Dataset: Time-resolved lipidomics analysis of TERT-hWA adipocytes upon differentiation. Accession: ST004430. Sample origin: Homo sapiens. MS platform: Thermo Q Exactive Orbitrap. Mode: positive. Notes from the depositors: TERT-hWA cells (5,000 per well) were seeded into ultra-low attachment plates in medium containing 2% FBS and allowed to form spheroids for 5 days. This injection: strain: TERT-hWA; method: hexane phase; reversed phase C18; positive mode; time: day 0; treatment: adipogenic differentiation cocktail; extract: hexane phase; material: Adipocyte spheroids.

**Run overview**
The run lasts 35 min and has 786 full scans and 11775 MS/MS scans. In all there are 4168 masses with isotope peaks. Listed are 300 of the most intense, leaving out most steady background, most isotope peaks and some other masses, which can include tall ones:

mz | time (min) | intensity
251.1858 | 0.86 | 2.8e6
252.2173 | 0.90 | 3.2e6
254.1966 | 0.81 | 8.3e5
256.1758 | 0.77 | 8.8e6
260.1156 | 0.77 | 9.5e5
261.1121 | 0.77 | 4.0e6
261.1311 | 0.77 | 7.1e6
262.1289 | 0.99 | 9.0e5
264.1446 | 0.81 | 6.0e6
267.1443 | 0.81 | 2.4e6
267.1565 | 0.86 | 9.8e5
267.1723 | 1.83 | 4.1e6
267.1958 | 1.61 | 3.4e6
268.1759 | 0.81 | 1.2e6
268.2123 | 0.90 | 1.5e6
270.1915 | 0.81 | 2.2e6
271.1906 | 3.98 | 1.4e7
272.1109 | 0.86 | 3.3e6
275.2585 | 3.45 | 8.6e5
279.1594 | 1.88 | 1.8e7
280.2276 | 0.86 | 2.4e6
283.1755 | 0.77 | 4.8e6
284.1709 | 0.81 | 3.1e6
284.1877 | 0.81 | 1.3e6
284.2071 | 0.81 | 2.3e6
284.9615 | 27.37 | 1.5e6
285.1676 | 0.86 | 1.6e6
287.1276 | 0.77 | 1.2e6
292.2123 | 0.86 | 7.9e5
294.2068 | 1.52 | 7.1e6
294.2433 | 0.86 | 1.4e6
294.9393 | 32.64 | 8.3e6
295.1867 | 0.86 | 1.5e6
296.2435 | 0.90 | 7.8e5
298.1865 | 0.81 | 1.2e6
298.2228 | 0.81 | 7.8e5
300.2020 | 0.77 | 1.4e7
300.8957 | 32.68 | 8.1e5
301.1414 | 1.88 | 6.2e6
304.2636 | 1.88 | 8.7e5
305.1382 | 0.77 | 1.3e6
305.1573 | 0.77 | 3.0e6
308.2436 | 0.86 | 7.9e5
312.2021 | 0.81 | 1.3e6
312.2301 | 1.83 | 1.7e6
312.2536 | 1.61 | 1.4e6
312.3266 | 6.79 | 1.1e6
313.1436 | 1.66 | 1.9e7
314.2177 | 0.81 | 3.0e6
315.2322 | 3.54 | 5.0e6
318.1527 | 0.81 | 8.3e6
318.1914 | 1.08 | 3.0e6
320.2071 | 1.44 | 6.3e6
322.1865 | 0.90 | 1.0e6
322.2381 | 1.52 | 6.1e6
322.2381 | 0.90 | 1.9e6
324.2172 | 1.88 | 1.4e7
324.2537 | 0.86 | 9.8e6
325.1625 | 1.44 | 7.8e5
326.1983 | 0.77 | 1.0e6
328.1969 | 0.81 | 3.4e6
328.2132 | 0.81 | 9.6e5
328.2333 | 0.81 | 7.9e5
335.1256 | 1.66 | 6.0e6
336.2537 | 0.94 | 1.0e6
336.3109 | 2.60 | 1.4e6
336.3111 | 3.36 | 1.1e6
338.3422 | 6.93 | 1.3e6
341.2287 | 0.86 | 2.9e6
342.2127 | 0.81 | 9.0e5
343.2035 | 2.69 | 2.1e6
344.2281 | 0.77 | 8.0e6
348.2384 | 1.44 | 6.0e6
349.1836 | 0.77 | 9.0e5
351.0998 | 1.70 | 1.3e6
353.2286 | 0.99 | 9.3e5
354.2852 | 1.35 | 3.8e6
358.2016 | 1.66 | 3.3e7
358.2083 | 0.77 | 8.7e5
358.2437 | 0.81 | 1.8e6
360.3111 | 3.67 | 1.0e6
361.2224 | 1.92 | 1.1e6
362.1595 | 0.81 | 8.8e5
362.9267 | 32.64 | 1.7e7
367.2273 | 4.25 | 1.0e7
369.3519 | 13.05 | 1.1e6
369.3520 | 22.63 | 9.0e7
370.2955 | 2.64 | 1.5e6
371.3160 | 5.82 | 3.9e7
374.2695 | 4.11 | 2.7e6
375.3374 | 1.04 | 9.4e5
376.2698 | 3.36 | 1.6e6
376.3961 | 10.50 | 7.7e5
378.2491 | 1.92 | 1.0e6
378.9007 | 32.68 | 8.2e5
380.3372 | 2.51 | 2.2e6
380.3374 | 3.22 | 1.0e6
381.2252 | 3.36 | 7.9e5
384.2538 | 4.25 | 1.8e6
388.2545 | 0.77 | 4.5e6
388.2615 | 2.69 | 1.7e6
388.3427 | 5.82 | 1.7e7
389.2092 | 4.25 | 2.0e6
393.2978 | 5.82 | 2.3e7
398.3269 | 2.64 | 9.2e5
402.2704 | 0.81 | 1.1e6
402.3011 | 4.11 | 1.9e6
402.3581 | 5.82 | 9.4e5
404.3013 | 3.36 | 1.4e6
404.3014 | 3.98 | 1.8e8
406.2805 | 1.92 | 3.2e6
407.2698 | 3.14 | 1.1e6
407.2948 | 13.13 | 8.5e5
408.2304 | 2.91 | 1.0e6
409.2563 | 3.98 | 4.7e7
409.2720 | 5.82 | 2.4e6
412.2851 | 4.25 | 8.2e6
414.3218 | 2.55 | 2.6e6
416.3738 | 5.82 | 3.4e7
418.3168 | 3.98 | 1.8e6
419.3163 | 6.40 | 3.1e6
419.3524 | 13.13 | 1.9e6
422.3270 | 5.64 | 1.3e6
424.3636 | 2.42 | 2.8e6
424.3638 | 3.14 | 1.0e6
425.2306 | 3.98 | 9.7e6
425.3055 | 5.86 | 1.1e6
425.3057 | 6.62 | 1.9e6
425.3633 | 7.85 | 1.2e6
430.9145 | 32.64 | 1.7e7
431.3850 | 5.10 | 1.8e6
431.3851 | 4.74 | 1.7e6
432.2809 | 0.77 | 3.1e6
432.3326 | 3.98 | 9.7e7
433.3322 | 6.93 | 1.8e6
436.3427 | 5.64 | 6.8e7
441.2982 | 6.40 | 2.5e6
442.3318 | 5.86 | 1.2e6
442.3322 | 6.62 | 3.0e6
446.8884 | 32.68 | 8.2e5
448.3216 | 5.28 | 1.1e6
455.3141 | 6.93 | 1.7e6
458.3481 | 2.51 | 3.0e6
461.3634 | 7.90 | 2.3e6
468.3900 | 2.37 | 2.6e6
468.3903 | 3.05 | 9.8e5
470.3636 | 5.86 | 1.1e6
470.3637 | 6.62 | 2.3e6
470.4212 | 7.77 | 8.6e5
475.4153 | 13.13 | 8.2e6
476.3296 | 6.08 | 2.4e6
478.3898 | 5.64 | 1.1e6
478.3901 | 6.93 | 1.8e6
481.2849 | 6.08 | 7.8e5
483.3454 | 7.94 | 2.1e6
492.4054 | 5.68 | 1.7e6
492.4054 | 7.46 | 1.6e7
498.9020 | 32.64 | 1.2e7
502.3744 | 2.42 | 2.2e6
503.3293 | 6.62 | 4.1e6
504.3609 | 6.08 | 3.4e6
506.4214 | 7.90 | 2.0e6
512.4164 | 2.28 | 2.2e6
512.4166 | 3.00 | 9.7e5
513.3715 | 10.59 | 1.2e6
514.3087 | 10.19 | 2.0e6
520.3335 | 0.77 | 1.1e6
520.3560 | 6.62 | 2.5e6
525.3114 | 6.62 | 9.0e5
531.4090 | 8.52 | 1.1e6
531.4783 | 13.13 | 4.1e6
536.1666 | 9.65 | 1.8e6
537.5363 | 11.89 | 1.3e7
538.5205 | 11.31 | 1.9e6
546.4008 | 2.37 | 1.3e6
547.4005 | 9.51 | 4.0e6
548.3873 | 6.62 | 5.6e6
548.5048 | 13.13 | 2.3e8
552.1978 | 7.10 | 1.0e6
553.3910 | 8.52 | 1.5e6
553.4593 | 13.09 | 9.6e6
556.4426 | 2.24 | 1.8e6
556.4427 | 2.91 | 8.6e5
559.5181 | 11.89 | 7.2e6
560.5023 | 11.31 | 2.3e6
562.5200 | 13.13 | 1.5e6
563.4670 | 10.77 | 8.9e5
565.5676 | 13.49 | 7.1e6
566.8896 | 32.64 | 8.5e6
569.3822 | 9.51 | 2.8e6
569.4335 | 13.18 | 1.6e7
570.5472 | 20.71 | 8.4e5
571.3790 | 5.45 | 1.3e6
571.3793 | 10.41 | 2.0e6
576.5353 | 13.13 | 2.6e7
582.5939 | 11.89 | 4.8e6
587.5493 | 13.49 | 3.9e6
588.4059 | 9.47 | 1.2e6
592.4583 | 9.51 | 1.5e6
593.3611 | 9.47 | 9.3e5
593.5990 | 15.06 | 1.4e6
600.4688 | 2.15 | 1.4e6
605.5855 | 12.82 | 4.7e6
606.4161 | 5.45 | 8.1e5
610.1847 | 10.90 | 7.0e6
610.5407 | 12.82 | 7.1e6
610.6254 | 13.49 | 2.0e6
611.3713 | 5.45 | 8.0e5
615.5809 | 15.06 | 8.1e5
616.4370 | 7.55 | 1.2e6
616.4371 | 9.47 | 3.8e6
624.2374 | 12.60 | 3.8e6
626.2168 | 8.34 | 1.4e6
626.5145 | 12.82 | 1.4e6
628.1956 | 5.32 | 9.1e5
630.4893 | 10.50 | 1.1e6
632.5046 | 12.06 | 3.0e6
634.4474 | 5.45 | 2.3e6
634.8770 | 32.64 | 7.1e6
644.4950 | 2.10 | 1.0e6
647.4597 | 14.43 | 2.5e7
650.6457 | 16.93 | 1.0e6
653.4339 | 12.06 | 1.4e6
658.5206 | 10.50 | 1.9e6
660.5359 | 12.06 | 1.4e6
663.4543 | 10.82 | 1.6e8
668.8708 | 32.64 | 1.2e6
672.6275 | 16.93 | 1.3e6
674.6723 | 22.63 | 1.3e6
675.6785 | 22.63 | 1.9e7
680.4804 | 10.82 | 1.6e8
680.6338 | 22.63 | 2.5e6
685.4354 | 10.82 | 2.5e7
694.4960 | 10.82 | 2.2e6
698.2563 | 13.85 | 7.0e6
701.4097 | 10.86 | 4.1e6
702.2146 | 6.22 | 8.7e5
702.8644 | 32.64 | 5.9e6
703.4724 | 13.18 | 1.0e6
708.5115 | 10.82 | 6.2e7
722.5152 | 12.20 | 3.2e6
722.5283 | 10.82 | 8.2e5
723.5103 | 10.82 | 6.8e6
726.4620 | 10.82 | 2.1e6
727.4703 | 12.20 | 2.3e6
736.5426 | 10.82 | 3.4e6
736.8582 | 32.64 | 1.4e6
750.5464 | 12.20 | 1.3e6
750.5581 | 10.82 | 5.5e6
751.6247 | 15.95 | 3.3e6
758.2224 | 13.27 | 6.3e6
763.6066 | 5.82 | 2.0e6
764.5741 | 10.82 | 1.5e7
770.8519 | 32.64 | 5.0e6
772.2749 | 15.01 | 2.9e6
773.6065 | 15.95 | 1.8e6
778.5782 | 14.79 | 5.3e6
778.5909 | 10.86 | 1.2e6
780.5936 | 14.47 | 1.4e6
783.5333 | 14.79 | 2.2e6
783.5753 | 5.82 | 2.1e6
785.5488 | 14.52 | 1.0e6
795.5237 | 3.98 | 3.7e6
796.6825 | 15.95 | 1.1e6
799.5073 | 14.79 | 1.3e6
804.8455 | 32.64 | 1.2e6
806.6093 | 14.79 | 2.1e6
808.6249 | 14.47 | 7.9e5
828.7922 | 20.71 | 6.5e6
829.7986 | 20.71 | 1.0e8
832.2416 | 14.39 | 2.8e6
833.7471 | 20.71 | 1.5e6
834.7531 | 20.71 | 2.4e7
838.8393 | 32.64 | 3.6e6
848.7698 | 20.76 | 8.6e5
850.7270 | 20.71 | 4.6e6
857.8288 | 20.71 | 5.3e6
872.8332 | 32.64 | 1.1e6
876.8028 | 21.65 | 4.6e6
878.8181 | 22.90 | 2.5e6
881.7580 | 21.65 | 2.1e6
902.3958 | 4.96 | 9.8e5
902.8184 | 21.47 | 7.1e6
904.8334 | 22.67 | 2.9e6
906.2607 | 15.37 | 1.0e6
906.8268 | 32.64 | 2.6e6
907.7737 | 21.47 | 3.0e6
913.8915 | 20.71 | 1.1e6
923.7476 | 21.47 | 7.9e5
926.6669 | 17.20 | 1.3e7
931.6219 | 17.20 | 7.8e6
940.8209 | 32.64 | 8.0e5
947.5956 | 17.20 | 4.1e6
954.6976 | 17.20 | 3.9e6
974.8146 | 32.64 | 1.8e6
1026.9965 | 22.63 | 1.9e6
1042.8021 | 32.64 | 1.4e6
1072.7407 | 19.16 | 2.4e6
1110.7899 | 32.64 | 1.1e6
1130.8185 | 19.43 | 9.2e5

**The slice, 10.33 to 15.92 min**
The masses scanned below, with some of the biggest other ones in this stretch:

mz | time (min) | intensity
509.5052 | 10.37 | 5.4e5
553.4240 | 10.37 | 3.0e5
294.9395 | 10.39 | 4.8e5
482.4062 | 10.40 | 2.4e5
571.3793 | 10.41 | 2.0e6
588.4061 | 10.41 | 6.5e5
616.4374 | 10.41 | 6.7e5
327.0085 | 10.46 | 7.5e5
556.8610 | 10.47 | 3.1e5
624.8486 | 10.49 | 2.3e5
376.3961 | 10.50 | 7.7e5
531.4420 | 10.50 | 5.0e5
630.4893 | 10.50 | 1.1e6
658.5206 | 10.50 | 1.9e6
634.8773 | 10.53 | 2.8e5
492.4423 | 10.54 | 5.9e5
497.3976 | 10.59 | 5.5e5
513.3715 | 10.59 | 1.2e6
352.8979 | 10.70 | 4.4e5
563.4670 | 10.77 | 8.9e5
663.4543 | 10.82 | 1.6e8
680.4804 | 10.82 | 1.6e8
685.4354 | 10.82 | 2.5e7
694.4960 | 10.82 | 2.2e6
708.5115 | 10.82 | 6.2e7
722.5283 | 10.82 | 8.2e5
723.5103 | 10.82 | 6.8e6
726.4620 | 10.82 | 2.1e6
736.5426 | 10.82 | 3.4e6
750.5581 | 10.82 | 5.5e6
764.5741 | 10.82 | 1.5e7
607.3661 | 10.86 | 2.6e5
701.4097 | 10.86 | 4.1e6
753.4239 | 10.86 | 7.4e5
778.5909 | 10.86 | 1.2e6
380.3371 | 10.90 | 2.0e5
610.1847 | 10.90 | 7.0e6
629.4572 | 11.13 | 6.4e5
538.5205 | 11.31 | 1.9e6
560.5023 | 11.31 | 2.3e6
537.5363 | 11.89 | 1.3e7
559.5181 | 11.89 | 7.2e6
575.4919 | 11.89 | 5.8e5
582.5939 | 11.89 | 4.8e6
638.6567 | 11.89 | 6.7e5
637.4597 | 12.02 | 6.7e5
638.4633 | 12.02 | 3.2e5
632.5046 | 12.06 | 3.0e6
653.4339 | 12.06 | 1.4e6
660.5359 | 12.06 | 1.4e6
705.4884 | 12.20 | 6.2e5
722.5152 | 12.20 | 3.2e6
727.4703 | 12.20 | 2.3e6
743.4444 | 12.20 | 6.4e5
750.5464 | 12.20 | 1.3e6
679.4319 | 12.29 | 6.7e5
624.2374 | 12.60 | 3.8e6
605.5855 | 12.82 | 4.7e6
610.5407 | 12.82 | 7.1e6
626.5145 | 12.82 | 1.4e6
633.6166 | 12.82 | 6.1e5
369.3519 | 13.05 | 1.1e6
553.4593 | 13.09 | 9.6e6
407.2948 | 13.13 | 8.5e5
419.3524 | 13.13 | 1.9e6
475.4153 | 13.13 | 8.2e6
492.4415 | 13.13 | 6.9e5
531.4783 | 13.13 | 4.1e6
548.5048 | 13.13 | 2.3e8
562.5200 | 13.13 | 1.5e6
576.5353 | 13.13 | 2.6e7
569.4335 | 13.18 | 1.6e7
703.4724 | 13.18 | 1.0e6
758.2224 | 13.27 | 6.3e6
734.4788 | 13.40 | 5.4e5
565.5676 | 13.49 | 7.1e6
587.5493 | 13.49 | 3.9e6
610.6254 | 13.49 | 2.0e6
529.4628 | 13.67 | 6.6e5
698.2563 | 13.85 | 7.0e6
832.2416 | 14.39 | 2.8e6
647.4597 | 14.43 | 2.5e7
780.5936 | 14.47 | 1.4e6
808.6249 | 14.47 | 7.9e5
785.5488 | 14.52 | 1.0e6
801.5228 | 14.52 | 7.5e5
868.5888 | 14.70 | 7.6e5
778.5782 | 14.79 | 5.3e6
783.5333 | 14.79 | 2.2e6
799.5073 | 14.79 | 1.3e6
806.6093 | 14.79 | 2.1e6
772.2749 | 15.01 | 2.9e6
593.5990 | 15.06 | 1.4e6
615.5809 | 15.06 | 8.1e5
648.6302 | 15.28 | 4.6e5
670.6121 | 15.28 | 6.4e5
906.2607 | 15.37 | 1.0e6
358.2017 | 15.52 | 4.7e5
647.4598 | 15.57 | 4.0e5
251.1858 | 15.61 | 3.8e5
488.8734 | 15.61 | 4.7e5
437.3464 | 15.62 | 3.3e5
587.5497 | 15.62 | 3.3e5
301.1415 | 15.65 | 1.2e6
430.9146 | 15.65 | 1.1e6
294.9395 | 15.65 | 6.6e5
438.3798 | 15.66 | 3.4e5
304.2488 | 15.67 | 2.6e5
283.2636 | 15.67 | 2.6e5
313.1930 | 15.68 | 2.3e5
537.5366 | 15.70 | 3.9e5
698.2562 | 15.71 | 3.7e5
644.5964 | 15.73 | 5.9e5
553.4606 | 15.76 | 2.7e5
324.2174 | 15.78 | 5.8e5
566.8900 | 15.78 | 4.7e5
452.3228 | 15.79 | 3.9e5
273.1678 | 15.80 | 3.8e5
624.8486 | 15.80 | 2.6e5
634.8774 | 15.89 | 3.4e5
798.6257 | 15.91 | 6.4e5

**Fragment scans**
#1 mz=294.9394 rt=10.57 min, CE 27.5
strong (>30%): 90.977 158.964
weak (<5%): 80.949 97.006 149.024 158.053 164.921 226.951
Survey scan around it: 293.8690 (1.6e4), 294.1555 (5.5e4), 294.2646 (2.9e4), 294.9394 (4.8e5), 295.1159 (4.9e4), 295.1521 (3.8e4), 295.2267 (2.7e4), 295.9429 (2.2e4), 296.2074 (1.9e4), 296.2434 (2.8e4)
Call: Reads as salt cluster ion. Estimated probability 0.80.

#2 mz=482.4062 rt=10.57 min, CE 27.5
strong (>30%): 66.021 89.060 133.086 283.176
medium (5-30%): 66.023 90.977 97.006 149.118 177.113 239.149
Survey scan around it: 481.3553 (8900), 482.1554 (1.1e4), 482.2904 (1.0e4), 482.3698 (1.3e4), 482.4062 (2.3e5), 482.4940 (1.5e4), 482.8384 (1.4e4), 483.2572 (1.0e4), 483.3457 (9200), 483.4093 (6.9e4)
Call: C25H56NO7+; most likely C25H52O7 as [M+NH4]+. No structure assigned. Estimated probability 0.88.
Peak formulas, by exact mass: 283.176 = C12H27O7+ | 239.149 = C10H23O6+ | 149.118 = C7H17O3+
Structure candidates for C25H52O7 [M+NH4]+, most likely first: CCCCCCCCCCCCCOCCOCCOCCOCCOCCOCCO (27%) | CCCCCCCCCCCC(C)OCCOCCOCCOCCOCCOCCO (in silico) (8%) | not listed (65%)

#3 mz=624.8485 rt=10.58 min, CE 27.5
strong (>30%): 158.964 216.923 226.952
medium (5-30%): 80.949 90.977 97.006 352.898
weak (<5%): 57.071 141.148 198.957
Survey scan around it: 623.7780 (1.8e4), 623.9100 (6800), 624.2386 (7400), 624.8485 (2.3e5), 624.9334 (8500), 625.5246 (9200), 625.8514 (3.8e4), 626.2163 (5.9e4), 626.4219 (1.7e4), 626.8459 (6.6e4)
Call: Reads as inorganic or metal-containing ion. Estimated probability 0.80.

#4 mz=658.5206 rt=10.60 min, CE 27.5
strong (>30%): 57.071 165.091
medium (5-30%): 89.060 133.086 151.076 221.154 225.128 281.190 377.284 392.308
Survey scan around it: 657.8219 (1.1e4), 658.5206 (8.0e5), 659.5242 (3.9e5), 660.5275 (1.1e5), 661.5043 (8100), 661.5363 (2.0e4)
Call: By mass alone: 165.091 C10H13O2+, 151.076 C9H11O2+, 133.086 C6H13O3+. Formula: undetermined. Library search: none.

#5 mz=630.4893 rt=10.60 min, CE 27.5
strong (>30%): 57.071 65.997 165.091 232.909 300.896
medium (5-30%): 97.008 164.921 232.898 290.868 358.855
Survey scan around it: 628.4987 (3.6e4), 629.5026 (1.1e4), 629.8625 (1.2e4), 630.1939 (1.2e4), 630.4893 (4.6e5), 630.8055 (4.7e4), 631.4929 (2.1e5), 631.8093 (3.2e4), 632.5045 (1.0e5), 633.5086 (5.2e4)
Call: By mass alone: 165.091 C10H13O2+. Formula: undetermined. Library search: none.

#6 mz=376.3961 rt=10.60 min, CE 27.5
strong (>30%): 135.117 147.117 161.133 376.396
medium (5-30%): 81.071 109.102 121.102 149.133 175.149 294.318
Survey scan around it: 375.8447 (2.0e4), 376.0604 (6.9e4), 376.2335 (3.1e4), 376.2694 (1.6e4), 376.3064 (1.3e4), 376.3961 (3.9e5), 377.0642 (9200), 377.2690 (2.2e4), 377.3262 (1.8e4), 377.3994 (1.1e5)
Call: By mass alone: 161.133 C12H17+, 149.133 C11H17+, 147.117 C11H15+, 135.117 C10H15+, 121.102 C9H13+, 109.102 C8H13+. Formula: undetermined. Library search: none.

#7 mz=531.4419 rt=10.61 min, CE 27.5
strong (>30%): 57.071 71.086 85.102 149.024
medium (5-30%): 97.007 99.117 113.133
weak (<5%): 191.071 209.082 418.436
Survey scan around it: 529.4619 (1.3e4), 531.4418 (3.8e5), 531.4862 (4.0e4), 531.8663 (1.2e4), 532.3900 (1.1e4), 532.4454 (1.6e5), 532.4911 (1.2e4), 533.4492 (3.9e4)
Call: Ion formula probably C34H59O4+. Estimated probability 0.81. Class: Benzene and substituted derivatives.
Peak formulas, by exact mass: 209.082 = C11H13O4+ | 191.071 = C11H11O3+ | 149.024 = C8H5O3+ | 113.133 = C8H17+ | 99.117 = C7H15+ | 85.102 = C6H13+ | 71.086 = C5H11+ | 57.071 = C4H9+

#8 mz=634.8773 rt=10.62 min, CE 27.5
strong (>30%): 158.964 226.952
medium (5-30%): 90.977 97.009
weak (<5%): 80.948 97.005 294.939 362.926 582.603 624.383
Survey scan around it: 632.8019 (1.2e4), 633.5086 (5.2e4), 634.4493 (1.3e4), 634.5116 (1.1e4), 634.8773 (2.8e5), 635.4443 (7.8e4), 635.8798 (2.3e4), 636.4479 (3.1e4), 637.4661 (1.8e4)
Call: Reads as salt cluster ion. Estimated probability 0.80.

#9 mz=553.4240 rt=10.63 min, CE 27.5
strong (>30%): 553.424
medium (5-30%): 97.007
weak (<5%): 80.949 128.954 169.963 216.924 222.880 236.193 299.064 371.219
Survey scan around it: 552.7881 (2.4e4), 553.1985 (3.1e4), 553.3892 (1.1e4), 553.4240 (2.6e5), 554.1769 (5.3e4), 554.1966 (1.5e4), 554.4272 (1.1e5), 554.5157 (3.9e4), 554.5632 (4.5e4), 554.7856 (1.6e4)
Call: Ion formula probably C34H58NaO4+. This ion alone may not settle the call.

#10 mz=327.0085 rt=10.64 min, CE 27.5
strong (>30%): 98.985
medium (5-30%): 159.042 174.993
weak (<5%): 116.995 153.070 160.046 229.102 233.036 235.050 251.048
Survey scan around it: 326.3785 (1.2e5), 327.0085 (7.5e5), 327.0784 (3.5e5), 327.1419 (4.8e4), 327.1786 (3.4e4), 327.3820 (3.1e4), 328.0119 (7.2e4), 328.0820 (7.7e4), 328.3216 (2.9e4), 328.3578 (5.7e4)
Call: Ion formula probably C9H19Cl3O4P+.

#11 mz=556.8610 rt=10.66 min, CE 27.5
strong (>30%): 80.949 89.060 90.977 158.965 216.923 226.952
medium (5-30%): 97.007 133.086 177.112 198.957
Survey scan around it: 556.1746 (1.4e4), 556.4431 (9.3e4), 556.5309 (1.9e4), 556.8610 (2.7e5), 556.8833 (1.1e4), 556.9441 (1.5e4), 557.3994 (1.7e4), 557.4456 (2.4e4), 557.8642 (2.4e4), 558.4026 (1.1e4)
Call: Reads as inorganic or metal-containing ion. Estimated probability 0.80.

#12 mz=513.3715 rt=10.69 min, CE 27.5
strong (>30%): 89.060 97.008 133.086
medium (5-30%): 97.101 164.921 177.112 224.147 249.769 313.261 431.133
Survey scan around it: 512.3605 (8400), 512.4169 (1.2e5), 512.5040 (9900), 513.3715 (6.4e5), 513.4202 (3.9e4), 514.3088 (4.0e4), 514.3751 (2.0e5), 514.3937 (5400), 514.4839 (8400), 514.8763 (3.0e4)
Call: Ion formula C31H54KO3+; adduct and structure open. This ion alone may not settle the call. Much of the strong signal is not assigned to this ion.

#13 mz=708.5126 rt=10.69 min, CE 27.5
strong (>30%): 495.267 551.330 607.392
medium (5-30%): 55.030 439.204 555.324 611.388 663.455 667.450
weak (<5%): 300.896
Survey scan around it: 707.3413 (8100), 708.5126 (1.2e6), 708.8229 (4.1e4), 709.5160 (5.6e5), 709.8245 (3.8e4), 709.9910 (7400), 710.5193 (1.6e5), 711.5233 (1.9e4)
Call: Losses from the precursor: C2H7N to 663.455. By mass alone: 55.030 C2H3N2+. Candidate ion formulas, none certain: C44H71NO4P+ 0.45. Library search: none.

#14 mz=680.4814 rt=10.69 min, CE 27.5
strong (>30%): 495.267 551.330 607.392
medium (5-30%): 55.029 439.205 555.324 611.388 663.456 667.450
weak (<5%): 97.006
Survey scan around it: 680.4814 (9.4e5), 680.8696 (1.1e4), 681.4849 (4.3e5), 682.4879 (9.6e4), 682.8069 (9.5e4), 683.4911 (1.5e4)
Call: [M+NH4]+ of C42H63O4P; best candidate, uncertain: Tris(2,4-di-tert-butylphenyl)phosphate, CC(C)(C)c1ccc(OP(=O)(Oc2ccc(C(C)(C)C)cc2C(C)(C)C)Oc2ccc(C(C)(C)C)cc2C(C)(C)C)c(C(C)(C)C)c1. Estimated probability 0.64.
Peak formulas, by exact mass: 663.456 = C42H64O4P+ (loss of NH3) | 607.392 = C38H56O4P+ (loss of C4H11N) | 551.330 = C34H48O4P+ | 495.267 = C30H40O4P+ | 439.205 = C26H32O4P+
Structure candidates for C42H63O4P [M+NH4]+, most likely first: Tris(2,4-di-tert-butylphenyl)phosphate, CC(C)(C)c1ccc(OP(=O)(Oc2ccc(C(C)(C)C)cc2C(C)(C)C)Oc2ccc(C(C)(C)C)cc2C(C)(C)C)c(C(C)(C)C)c1 (64%) | not listed (36%)

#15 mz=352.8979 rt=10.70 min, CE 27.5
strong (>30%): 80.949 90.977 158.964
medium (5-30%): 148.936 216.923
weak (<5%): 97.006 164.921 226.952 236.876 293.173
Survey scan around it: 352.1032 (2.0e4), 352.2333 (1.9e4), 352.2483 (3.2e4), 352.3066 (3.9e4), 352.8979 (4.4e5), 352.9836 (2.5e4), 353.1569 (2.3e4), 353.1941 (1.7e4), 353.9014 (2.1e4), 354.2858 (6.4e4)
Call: Reads as inorganic or metal-containing ion. Estimated probability 0.80.

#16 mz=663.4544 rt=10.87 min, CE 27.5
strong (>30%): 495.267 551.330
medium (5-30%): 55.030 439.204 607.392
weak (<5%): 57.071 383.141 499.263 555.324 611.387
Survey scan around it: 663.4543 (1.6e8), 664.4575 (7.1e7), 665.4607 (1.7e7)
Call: Comes out with scan 14, and the two masses fit one molecule, C42H63O4P, as [M+NH4]+ there and [M+H]+ here. [M+H]+, C42H63O4P, CC(C)(C)c1ccc(OP(=O)(Oc2ccc(C(C)(C)C)cc2C(C)(C)C)Oc2ccc(C(C)(C)C)cc2C(C)(C)C)c(C(C)(C)C)c1, Tris(2,4-di-tert-butylphenyl)phosphate [level 2].
Peak formulas, by exact mass: 607.392 = C38H56O4P+ (loss of C4H8) | 551.330 = C34H48O4P+ | 495.267 = C30H40O4P+ | 439.204 = C26H32O4P+ | 383.141 = C22H24O4P+

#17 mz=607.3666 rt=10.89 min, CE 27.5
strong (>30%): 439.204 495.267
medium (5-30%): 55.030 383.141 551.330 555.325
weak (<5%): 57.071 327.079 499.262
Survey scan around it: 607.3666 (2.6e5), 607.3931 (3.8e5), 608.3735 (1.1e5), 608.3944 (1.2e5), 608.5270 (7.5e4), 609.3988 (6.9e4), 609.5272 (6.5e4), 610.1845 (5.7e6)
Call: Candidate ion formulas, none certain: C36H52N2O4P+ 0.77. If right, neutral C36H51N2O4P, [M+H]+. Assuming C36H52N2O4P+: fragment formulas: 551.330 C34H48O4P+, 495.267 C30H40O4P+, 439.204 C26H32O4P+, 383.141 C22H24O4P+, 55.030 C2H3N2+. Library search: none. The spectrum may be mixed.

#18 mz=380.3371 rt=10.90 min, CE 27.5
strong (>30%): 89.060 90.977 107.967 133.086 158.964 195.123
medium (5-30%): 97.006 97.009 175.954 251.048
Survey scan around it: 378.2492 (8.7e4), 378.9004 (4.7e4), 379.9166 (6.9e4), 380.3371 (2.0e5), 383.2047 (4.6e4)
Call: By mass alone: 133.086 C6H13O3+, 89.060 C4H9O2+. Formula: undetermined. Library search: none.

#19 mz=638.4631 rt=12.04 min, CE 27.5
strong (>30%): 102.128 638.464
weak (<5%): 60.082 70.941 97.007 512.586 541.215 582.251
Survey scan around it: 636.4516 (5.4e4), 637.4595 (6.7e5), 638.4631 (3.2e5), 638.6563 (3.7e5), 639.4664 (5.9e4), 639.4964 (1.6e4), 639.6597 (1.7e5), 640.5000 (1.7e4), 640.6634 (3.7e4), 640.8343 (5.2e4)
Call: By mass alone: 102.128 C6H16N+. Formula: undetermined. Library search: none. The spectrum may be mixed.

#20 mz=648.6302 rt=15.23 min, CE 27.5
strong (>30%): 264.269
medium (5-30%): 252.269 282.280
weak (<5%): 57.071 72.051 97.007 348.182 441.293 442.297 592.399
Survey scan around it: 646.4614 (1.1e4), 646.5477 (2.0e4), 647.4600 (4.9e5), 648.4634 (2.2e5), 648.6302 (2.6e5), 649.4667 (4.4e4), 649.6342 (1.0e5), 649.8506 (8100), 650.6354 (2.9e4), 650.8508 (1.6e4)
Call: Fragments are those of a ceramide. Mass fits Cer 18:1;O2/24:1, C42H81NO3, as [M+H]+.
Peak formulas, by exact mass: 282.280 = C18H36NO+ | 264.269 = C18H34N+ | 252.269 = C17H34N+

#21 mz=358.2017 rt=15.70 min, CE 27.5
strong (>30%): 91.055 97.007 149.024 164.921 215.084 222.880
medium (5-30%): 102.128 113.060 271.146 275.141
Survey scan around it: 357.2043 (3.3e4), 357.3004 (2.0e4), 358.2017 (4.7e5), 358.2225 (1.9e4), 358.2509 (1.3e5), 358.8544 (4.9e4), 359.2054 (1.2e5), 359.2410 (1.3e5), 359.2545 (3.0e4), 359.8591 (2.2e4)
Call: Ion formula probably C21H28NO4+. A better scan would help confirm this. Much of the strong signal is not assigned to this ion.

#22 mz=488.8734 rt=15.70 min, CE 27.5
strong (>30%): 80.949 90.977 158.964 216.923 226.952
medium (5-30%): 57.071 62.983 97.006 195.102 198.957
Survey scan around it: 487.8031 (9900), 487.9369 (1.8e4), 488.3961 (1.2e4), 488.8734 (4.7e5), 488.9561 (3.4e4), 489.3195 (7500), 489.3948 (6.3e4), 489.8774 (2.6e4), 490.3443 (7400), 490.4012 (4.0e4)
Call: Reads as inorganic or metal-containing ion. Estimated probability 0.80.

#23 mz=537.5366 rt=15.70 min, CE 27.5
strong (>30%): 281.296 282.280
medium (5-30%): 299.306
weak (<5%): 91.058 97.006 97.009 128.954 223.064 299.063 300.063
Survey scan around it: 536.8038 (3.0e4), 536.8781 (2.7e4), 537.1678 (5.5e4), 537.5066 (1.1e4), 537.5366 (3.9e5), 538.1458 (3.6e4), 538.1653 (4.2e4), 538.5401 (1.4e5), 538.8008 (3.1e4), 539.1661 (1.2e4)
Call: [M+H]+ of C34H68N2O2; probably N-[2-(hexadecanoylamino)ethyl]hexadecanamide, CCCCCCCCCCCCCCCC(=O)NCCNC(=O)CCCCCCCCCCCCCCC or a near isomer. Estimated probability 0.73.
Peak formulas, by exact mass: 299.306 = C18H39N2O+ | 282.280 = C18H36NO+ | 281.296 = C18H37N2+

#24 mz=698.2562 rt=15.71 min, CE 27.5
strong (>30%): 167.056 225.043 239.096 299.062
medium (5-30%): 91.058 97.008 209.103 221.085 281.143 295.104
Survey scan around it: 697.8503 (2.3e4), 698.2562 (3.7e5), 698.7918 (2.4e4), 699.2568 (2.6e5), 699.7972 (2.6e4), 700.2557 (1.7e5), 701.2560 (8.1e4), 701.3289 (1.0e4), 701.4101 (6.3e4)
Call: Reads as siloxane background ion. Estimated probability 0.95.

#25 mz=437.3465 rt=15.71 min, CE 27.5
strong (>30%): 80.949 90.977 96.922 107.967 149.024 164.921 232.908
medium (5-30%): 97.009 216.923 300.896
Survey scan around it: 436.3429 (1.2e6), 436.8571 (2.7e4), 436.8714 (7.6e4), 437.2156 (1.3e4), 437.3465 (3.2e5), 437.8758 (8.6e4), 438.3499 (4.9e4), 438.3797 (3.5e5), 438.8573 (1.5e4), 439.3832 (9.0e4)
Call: Ion formula C26H46NO4+; adduct and structure open. What was isolated is the M+1 isotope of that ion.

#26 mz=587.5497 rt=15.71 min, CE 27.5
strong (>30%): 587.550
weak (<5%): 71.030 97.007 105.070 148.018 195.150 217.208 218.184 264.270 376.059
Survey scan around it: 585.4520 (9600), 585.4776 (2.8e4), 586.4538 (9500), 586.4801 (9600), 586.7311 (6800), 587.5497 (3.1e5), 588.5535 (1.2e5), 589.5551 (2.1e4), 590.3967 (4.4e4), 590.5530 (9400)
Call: Ion formula C36H72N2NaO2+; adduct and structure open. This ion alone may not settle the call.

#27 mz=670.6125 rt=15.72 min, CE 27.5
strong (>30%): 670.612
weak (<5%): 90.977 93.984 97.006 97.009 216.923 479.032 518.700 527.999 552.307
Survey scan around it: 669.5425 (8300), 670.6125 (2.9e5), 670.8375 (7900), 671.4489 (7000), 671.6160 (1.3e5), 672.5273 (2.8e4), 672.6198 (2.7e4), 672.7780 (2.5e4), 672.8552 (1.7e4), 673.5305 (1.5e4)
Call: This mass peaks at the same time as that of scan 20, and together they fit one molecule, C42H81NO3, as [M+H]+ there and [M+Na]+ here. That would make the ion C42H81NNaO3+.

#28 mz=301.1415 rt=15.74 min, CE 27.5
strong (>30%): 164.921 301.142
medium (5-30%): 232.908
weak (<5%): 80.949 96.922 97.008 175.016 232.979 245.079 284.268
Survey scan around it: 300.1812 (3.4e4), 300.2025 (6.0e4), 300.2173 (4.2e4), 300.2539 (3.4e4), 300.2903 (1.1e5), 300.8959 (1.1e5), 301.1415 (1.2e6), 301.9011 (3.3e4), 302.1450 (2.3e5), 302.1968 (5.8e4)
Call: Ion formula C16H22NaO4+; adduct and structure open. This ion alone may not settle the call.

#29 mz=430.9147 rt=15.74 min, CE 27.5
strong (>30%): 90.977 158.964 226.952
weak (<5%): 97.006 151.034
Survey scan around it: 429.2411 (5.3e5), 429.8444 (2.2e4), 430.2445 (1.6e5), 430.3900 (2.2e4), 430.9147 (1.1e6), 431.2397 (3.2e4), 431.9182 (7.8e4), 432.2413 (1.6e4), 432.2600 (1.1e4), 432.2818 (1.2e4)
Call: Reads as salt cluster ion. Estimated probability 0.84.

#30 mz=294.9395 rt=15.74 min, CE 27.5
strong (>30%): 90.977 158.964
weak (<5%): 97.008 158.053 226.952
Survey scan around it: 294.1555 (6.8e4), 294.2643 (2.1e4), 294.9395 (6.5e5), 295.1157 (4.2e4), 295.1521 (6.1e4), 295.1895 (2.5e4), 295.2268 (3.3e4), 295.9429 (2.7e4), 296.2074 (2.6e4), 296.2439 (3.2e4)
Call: Reads as salt cluster ion. Estimated probability 0.80.

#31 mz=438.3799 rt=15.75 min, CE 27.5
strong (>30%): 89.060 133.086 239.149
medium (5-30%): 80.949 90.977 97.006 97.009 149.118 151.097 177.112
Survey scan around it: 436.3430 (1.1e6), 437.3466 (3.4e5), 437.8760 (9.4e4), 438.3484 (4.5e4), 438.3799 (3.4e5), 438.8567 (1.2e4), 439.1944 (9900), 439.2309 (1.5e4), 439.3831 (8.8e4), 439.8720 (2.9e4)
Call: C23H52NO6+; most likely C23H48O6 as [M+NH4]+. No structure assigned. Estimated probability 0.90.
Peak formulas, by exact mass: 239.149 = C10H23O6+ | 151.097 = C6H15O4+ | 149.118 = C7H17O3+

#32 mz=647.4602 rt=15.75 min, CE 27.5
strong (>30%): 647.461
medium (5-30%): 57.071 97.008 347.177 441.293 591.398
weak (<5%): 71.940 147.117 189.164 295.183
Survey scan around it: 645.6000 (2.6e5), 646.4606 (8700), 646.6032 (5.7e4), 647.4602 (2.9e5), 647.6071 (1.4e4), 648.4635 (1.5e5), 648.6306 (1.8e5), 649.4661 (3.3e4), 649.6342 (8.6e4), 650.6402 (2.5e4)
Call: [M+H]+ of C42H63O3P; best candidate, uncertain: Irgafos 168, CC(C)(C)c1ccc(OP(Oc2ccc(C(C)(C)C)cc2C(C)(C)C)Oc2ccc(C(C)(C)C)cc2C(C)(C)C)c(C(C)(C)C)c1. Estimated probability 0.59.
Peak formulas, by exact mass: 647.461 = C42H64O3P+ precursor | 591.398 = C38H56O3P+ (loss of C4H8) | 189.164 = C14H21+ | 147.117 = C11H15+ | 57.071 = C4H9+
Structure candidates for C42H63O3P [M+H]+, most likely first: Irgafos 168, CC(C)(C)c1ccc(OP(Oc2ccc(C(C)(C)C)cc2C(C)(C)C)Oc2ccc(C(C)(C)C)cc2C(C)(C)C)c(C(C)(C)C)c1 (59%) | tris(3,5-ditert-butylphenyl) phosphite, CC(C)(C)c1cc(OP(Oc2cc(C(C)(C)C)cc(C(C)(C)C)c2)Oc2cc(C(C)(C)C)cc(C(C)(C)C)c2)cc(C(C)(C)C)c1 (7%) | not listed (34%)

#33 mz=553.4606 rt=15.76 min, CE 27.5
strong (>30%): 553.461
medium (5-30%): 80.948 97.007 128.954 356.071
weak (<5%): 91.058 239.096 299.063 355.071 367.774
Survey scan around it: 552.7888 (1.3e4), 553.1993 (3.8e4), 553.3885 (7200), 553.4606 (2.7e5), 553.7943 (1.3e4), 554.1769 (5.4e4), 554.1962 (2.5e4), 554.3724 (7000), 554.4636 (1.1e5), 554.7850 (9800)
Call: Ion formula C35H62NaO3+; adduct and structure open. This ion alone may not settle the call.

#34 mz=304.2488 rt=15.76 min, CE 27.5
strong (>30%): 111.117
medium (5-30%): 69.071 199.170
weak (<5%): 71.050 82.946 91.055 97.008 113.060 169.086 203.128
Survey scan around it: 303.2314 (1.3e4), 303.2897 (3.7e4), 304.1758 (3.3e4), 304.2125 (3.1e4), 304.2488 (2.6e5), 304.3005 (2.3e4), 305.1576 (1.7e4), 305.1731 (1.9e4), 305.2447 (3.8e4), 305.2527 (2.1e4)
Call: [M+NH4]+ of C16H30O4, probably 2,2,4-Trimethyl-1,3-pentadienol diisobutyrate, CC(C)C(=O)OCC(C)(C)C(OC(=O)C(C)C)C(C)C. Estimated probability 0.87.
Peak formulas, by exact mass: 203.128 = C10H19O4+ | 199.170 = C12H23O2+ | 113.060 = C6H9O2+ | 111.117 = C8H15+ | 71.050 = C4H7O+ (piece *C(=O)C(C)C) | 69.071 = C5H9+
Structure candidates for C16H30O4 [M+NH4]+, most likely first: 2,2,4-Trimethyl-1,3-pentadienol diisobutyrate, CC(C)C(=O)OCC(C)(C)C(OC(=O)C(C)C)C(C)C (87%) | (3-butanoyloxy-2,2,4-trimethylpentyl) butanoate, CCCC(=O)OCC(C)(C)C(OC(=O)CCC)C(C)C (4%) | not listed (9%)

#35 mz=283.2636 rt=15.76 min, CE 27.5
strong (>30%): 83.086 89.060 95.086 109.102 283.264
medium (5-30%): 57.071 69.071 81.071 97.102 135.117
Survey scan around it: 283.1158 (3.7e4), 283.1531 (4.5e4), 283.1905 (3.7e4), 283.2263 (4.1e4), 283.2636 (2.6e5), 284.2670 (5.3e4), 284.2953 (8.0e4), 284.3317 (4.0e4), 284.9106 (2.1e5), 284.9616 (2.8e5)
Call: C18H35O2+; most likely C18H34O2 as [M+H]+. No structure assigned. Estimated probability 0.79.
Peak formulas, by exact mass: 283.264 = C18H35O2+ precursor | 135.117 = C10H15+ | 109.102 = C8H13+ | 97.102 = C7H13+ | 95.086 = C7H11+ | 83.086 = C6H11+ | 81.071 = C6H9+ | 69.071 = C5H9+ | 57.071 = C4H9+

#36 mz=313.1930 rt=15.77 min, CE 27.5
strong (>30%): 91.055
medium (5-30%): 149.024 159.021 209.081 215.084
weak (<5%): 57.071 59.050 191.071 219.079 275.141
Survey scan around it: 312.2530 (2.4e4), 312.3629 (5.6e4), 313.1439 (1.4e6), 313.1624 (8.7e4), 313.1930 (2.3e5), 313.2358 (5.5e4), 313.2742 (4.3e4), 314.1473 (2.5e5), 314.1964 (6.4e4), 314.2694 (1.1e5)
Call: By mass alone: 91.055 C7H7+. Candidate ion formulas, none certain: C17H30O3P+ 0.27. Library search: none. The spectrum may be mixed.

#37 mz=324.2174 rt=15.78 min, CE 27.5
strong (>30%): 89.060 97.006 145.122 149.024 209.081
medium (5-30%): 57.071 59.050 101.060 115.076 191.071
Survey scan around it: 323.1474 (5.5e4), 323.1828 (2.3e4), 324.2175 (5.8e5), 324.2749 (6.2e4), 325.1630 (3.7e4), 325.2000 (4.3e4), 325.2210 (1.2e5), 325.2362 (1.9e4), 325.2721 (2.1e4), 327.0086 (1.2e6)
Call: C18H30NO4+; most likely C18H26O4 as [M+NH4]+. No structure assigned. Estimated probability 0.71.
Peak formulas, by exact mass: 209.081 = C11H13O4+ | 149.024 = C8H5O3+ | 145.122 = C8H17O2+ | 115.076 = C6H11O2+ | 101.060 = C5H9O2+ | 59.050 = C3H7O+ | 57.071 = C4H9+
Structure candidates for C18H26O4 [M+NH4]+, most likely first: 2-O-heptyl 1-O-propyl benzene-1,2-dicarboxylate, CCCCCCCOC(=O)c1ccccc1C(=O)OCCC (16%) | CCCOC(=O)c1ccccc1C(=O)OC(C(C)C)C(C)C (6%) | 4-O-heptyl 1-O-propyl benzene-1,4-dicarboxylate, CCCCCCCOC(=O)c1ccc(C(=O)OCCC)cc1 (5%) | 3-O-heptyl 1-O-propyl benzene-1,3-dicarboxylate, CCCCCCCOC(=O)c1cccc(C(=O)OCCC)c1 (3%) | not listed (70%)

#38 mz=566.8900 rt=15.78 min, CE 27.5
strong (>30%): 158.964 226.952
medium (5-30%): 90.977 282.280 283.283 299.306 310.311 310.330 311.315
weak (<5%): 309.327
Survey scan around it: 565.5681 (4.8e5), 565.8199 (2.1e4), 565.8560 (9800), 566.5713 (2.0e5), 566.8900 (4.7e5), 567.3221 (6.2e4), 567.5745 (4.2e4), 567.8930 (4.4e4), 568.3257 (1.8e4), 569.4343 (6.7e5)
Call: Reads as salt cluster ion. Estimated probability 0.82.

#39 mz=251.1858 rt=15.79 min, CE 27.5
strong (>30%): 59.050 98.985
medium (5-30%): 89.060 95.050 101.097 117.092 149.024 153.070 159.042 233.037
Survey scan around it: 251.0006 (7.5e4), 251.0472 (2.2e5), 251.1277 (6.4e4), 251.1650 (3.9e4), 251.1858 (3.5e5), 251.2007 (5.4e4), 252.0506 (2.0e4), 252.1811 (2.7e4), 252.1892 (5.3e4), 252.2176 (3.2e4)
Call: C12H27O5+; most likely C12H26O5 as [M+H]+. No structure assigned. The spectrum may be mixed.

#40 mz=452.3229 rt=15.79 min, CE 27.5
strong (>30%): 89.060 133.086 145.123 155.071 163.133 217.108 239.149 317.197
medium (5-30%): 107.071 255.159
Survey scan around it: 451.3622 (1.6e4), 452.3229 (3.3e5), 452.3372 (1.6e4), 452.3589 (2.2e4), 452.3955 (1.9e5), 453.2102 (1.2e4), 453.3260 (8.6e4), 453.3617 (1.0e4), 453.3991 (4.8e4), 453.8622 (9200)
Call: [M+NH4]+ of C22H42O8, probably Bis[2-(2-butoxyethoxy)ethyl] hexandioate, CCCCOCCOCCOC(=O)CCCCC(=O)OCCOCCOCCCC. Estimated probability 0.71.
Peak formulas, by exact mass: 239.149 = C10H23O6+ | 217.108 = C10H17O5+ | 163.133 = C8H19O3+ (piece *OCCOCCOCCCC) | 155.071 = C8H11O3+ | 145.123 = C8H17O2+ (piece *CCOCCOCCCC) | 133.086 = C6H13O3+ | 107.071 = C4H11O3+ | 89.060 = C4H9O2+
Structure candidates for C22H42O8 [M+NH4]+, most likely first: Bis[2-(2-butoxyethoxy)ethyl] hexandioate, CCCCOCCOCCOC(=O)CCCCC(=O)OCCOCCOCCCC (71%) | not listed (29%)

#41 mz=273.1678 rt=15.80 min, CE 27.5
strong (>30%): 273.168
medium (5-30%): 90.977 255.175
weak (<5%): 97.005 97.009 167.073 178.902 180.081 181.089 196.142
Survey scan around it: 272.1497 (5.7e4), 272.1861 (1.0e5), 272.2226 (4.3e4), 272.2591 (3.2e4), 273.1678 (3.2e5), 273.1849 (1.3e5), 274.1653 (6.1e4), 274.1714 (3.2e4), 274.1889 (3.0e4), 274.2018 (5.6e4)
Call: Ion formula C12H26NaO5+; adduct and structure open. This ion alone may not settle the call.

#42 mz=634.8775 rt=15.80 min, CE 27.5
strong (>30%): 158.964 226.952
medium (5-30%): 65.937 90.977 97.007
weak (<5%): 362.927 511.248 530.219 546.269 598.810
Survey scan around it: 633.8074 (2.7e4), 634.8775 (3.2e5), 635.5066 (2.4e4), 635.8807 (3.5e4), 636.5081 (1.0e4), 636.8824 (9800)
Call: Reads as salt cluster ion. Estimated probability 0.80.

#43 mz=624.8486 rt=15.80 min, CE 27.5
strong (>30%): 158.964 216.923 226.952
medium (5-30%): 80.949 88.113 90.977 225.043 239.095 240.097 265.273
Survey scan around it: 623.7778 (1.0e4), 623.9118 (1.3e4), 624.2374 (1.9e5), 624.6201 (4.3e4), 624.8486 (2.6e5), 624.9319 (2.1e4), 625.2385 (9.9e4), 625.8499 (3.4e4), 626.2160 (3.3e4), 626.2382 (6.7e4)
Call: Reads as inorganic or metal-containing ion. Estimated probability 0.80.

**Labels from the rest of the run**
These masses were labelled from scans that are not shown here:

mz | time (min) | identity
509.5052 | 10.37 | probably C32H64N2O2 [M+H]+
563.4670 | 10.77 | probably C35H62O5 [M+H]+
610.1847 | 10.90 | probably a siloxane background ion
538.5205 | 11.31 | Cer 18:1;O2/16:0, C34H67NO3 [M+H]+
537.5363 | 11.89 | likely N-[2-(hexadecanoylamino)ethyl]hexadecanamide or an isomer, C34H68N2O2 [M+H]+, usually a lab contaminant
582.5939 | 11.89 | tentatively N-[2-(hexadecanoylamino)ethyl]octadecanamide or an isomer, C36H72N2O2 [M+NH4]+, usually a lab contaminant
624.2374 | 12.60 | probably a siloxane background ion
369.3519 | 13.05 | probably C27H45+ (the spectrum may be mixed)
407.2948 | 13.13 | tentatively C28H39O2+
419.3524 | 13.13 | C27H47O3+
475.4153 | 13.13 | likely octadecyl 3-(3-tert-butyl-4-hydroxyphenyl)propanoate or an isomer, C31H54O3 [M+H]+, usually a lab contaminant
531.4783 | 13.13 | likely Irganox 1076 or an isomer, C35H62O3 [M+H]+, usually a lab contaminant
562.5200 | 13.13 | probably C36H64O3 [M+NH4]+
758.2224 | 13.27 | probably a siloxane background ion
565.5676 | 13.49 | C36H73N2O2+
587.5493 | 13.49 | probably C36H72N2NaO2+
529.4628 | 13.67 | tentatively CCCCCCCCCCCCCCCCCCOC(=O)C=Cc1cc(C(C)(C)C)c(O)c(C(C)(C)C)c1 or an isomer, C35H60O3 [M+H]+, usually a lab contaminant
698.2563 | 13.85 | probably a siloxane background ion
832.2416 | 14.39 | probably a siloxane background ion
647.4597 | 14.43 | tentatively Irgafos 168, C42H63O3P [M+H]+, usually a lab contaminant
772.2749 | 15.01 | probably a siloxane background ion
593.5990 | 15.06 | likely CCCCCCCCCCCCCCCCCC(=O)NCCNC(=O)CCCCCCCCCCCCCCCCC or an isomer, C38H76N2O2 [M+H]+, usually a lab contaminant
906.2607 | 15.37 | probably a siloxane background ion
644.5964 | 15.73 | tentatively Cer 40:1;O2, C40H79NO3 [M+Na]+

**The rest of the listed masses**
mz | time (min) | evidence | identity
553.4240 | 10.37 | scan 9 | tentatively C34H58NaO4+
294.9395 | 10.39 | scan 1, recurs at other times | probably a salt cluster ion (perhaps background, or a peak's tail)
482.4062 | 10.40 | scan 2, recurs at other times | probably C25H52O7 [M+NH4]+ (perhaps background, or a peak's tail)
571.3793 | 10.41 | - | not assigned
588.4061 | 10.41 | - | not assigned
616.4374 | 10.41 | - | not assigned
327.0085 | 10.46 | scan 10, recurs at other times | tentatively C9H19Cl3O4P+ (perhaps background, or a peak's tail)
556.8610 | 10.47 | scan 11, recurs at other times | probably an inorganic or metal-containing ion (perhaps background, or a peak's tail)
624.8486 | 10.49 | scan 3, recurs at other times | probably an inorganic or metal-containing ion (perhaps background, or a peak's tail)
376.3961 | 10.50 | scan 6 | not assigned
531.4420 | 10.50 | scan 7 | tentatively C34H59O4+
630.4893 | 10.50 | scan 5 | not assigned
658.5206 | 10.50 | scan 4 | not assigned
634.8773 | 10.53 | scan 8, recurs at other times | probably a salt cluster ion (perhaps background, or a peak's tail)
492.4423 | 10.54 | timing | probably [M+NH4]+ of the molecule that gives 513.3715 (C31H54O3)
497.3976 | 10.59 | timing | probably [M+Na]+ of the molecule that gives 513.3715 (C31H54O3)
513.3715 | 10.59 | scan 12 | probably C31H54KO3+ (the spectrum may be mixed), which with 497.3976 and 492.4423 fits [M+K]+ of C31H54O3
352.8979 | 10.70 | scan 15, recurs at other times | probably an inorganic or metal-containing ion (perhaps background, or a peak's tail)
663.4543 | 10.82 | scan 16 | putatively Tris(2,4-di-tert-butylphenyl)phosphate, C42H63O4P [M+H]+, usually a lab contaminant
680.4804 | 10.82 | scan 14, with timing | probably [M+NH4]+ of the molecule that gives 663.4543 (putatively Tris(2,4-di-tert-butylphenyl)phosphate), usually a lab contaminant
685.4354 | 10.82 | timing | probably [M+Na]+ of the molecule that gives 663.4543 (putatively Tris(2,4-di-tert-butylphenyl)phosphate), usually a lab contaminant
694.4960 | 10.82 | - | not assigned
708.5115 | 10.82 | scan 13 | not assigned
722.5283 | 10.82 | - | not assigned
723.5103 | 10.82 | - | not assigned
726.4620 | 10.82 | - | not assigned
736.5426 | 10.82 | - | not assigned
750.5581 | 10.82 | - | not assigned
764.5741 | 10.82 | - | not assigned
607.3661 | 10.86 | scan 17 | not assigned
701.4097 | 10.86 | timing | probably [M+K]+ of the molecule that gives 663.4543 (putatively Tris(2,4-di-tert-butylphenyl)phosphate), usually a lab contaminant
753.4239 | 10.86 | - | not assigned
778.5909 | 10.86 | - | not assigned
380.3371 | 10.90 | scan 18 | not assigned
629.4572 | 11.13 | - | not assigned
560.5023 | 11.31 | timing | probably [M+Na]+ of the molecule that gives 538.5205 (Cer 18:1;O2/16:0)
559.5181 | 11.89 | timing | probably [M+Na]+ of the molecule that gives 537.5363 (likely N-[2-(hexadecanoylamino)ethyl]hexadecanamide or an isomer), usually a lab contaminant
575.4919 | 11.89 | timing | probably [M+K]+ of the molecule that gives 537.5363 (likely N-[2-(hexadecanoylamino)ethyl]hexadecanamide or an isomer), usually a lab contaminant
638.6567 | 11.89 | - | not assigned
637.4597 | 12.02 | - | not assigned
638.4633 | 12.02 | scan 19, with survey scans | probably an isotope peak of 637.4597
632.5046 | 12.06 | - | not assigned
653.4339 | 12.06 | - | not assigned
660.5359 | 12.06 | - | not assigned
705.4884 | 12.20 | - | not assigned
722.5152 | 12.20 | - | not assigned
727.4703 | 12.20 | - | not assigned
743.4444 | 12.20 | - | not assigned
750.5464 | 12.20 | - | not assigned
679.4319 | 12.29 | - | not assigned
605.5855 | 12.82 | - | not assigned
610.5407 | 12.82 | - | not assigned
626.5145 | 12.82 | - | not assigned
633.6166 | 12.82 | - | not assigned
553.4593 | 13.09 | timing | probably [M+Na]+ of the molecule that gives 531.4783 (likely Irganox 1076 or an isomer), usually a lab contaminant
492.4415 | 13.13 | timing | probably [M+NH4]+ of the molecule that gives 475.4153 (C31H54O3), usually a lab contaminant
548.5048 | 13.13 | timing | probably [M+NH4]+ of the molecule that gives 531.4783 (likely Irganox 1076 or an isomer), usually a lab contaminant
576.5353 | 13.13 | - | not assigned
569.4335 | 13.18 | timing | probably [M+K]+ of the molecule that gives 531.4783 (likely Irganox 1076 or an isomer), usually a lab contaminant
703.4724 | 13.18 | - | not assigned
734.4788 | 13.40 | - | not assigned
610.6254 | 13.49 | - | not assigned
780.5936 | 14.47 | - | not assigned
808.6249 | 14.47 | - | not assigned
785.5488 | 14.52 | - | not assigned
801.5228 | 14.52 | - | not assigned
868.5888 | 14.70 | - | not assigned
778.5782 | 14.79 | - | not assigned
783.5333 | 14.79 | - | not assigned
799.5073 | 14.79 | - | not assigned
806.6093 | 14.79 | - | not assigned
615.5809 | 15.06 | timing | probably [M+Na]+ of the molecule that gives 593.5990 (C38H76N2O2), usually a lab contaminant
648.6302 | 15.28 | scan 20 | Cer 18:1;O2/24:1, C42H81NO3 [M+H]+
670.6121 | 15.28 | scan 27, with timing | probably [M+Na]+ of the molecule that gives 648.6302 (Cer 18:1;O2/24:1)
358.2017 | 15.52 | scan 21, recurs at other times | tentatively C21H28NO4+ (the spectrum may be mixed) (perhaps background, or a peak's tail)
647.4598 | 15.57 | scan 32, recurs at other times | tentatively Irgafos 168, C42H63O3P [M+H]+, usually a lab contaminant (perhaps background, or a peak's tail)
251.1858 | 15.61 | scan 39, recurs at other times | probably C12H26O5 [M+H]+ (the spectrum may be mixed) (perhaps background, or a peak's tail)
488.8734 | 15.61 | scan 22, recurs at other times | probably an inorganic or metal-containing ion (perhaps background, or a peak's tail)
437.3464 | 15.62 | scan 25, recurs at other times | perhaps an isotope peak of C26H46NO4+ (perhaps background, or a peak's tail)
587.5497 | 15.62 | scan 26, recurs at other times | probably C36H72N2NaO2+ (perhaps background, or a peak's tail)
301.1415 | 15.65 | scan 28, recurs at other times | probably C16H22NaO4+ (perhaps background, or a peak's tail)
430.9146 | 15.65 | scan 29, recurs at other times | probably a salt cluster ion (perhaps background, or a peak's tail)
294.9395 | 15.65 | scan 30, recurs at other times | probably a salt cluster ion (perhaps background, or a peak's tail)
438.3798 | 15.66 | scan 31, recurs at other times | probably C23H48O6 [M+NH4]+ (perhaps background, or a peak's tail)
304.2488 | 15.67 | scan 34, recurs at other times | likely 2,2,4-Trimethyl-1,3-pentadienol diisobutyrate, C16H30O4 [M+NH4]+, usually a lab contaminant (perhaps background, or a peak's tail)
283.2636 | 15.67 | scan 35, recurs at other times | probably C18H34O2 [M+H]+ (perhaps background, or a peak's tail)
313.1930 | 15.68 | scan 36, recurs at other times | not assigned (perhaps background, or a peak's tail)
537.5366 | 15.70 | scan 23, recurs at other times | likely N-[2-(hexadecanoylamino)ethyl]hexadecanamide or an isomer, C34H68N2O2 [M+H]+, usually a lab contaminant (perhaps background, or a peak's tail)
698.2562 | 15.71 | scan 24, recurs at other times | probably a siloxane background ion (perhaps background, or a peak's tail)
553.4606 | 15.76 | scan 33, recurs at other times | probably C35H62NaO3+ (perhaps background, or a peak's tail)
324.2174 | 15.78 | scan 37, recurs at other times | probably C18H26O4 [M+NH4]+ (perhaps background, or a peak's tail)
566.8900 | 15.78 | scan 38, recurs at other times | probably a salt cluster ion (perhaps background, or a peak's tail)
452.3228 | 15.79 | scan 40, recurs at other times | likely Bis[2-(2-butoxyethoxy)ethyl] hexandioate, C22H42O8 [M+NH4]+, usually a lab contaminant (perhaps background, or a peak's tail)
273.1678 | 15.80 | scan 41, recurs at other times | probably C12H26NaO5+ (perhaps background, or a peak's tail)
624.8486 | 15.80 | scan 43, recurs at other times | probably an inorganic or metal-containing ion (perhaps background, or a peak's tail)
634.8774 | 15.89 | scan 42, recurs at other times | probably a salt cluster ion (perhaps background, or a peak's tail)
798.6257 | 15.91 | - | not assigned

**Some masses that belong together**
- At 10.59 min, 3 masses probably come from one molecule, C31H54O3: 513.3715 [M+K]+, 497.3976 [M+Na]+ and 492.4423 [M+NH4]+.
- At 10.82 min, 4 masses probably come from one molecule, putatively Tris(2,4-di-tert-butylphenyl)phosphate (C42H63O4P), usually a lab contaminant: 663.4543 [M+H]+, 685.4354 [M+Na]+, 680.4804 [M+NH4]+ and 701.4097 [M+K]+.
- At 11.31 min, 2 masses probably come from one molecule, Cer 18:1;O2/16:0 (C34H67NO3): 538.5205 [M+H]+ and 560.5023 [M+Na]+.
- At 11.89 min, 3 masses probably come from one molecule, likely N-[2-(hexadecanoylamino)ethyl]hexadecanamide or an isomer (C34H68N2O2), usually a lab contaminant: 537.5363 [M+H]+, 559.5181 [M+Na]+ and 575.4919 [M+K]+.
- At 13.13 min, 2 masses probably come from one molecule, likely octadecyl 3-(3-tert-butyl-4-hydroxyphenyl)propanoate or an isomer (C31H54O3), usually a lab contaminant: 475.4153 [M+H]+ and 492.4415 [M+NH4]+.
- At 13.13 min, 4 masses probably come from one molecule, likely Irganox 1076 or an isomer (C35H62O3), usually a lab contaminant: 531.4783 [M+H]+, 553.4593 [M+Na]+, 548.5048 [M+NH4]+ and 569.4335 [M+K]+.
- At 15.06 min, 2 masses probably come from one molecule, likely CCCCCCCCCCCCCCCCCC(=O)NCCNC(=O)CCCCCCCCCCCCCCCCC or an isomer (C38H76N2O2), usually a lab contaminant: 593.5990 [M+H]+ and 615.5809 [M+Na]+.
- At 15.28 min, 2 masses probably come from one molecule, Cer 18:1;O2/24:1 (C42H81NO3): 648.6302 [M+H]+ and 670.6121 [M+Na]+.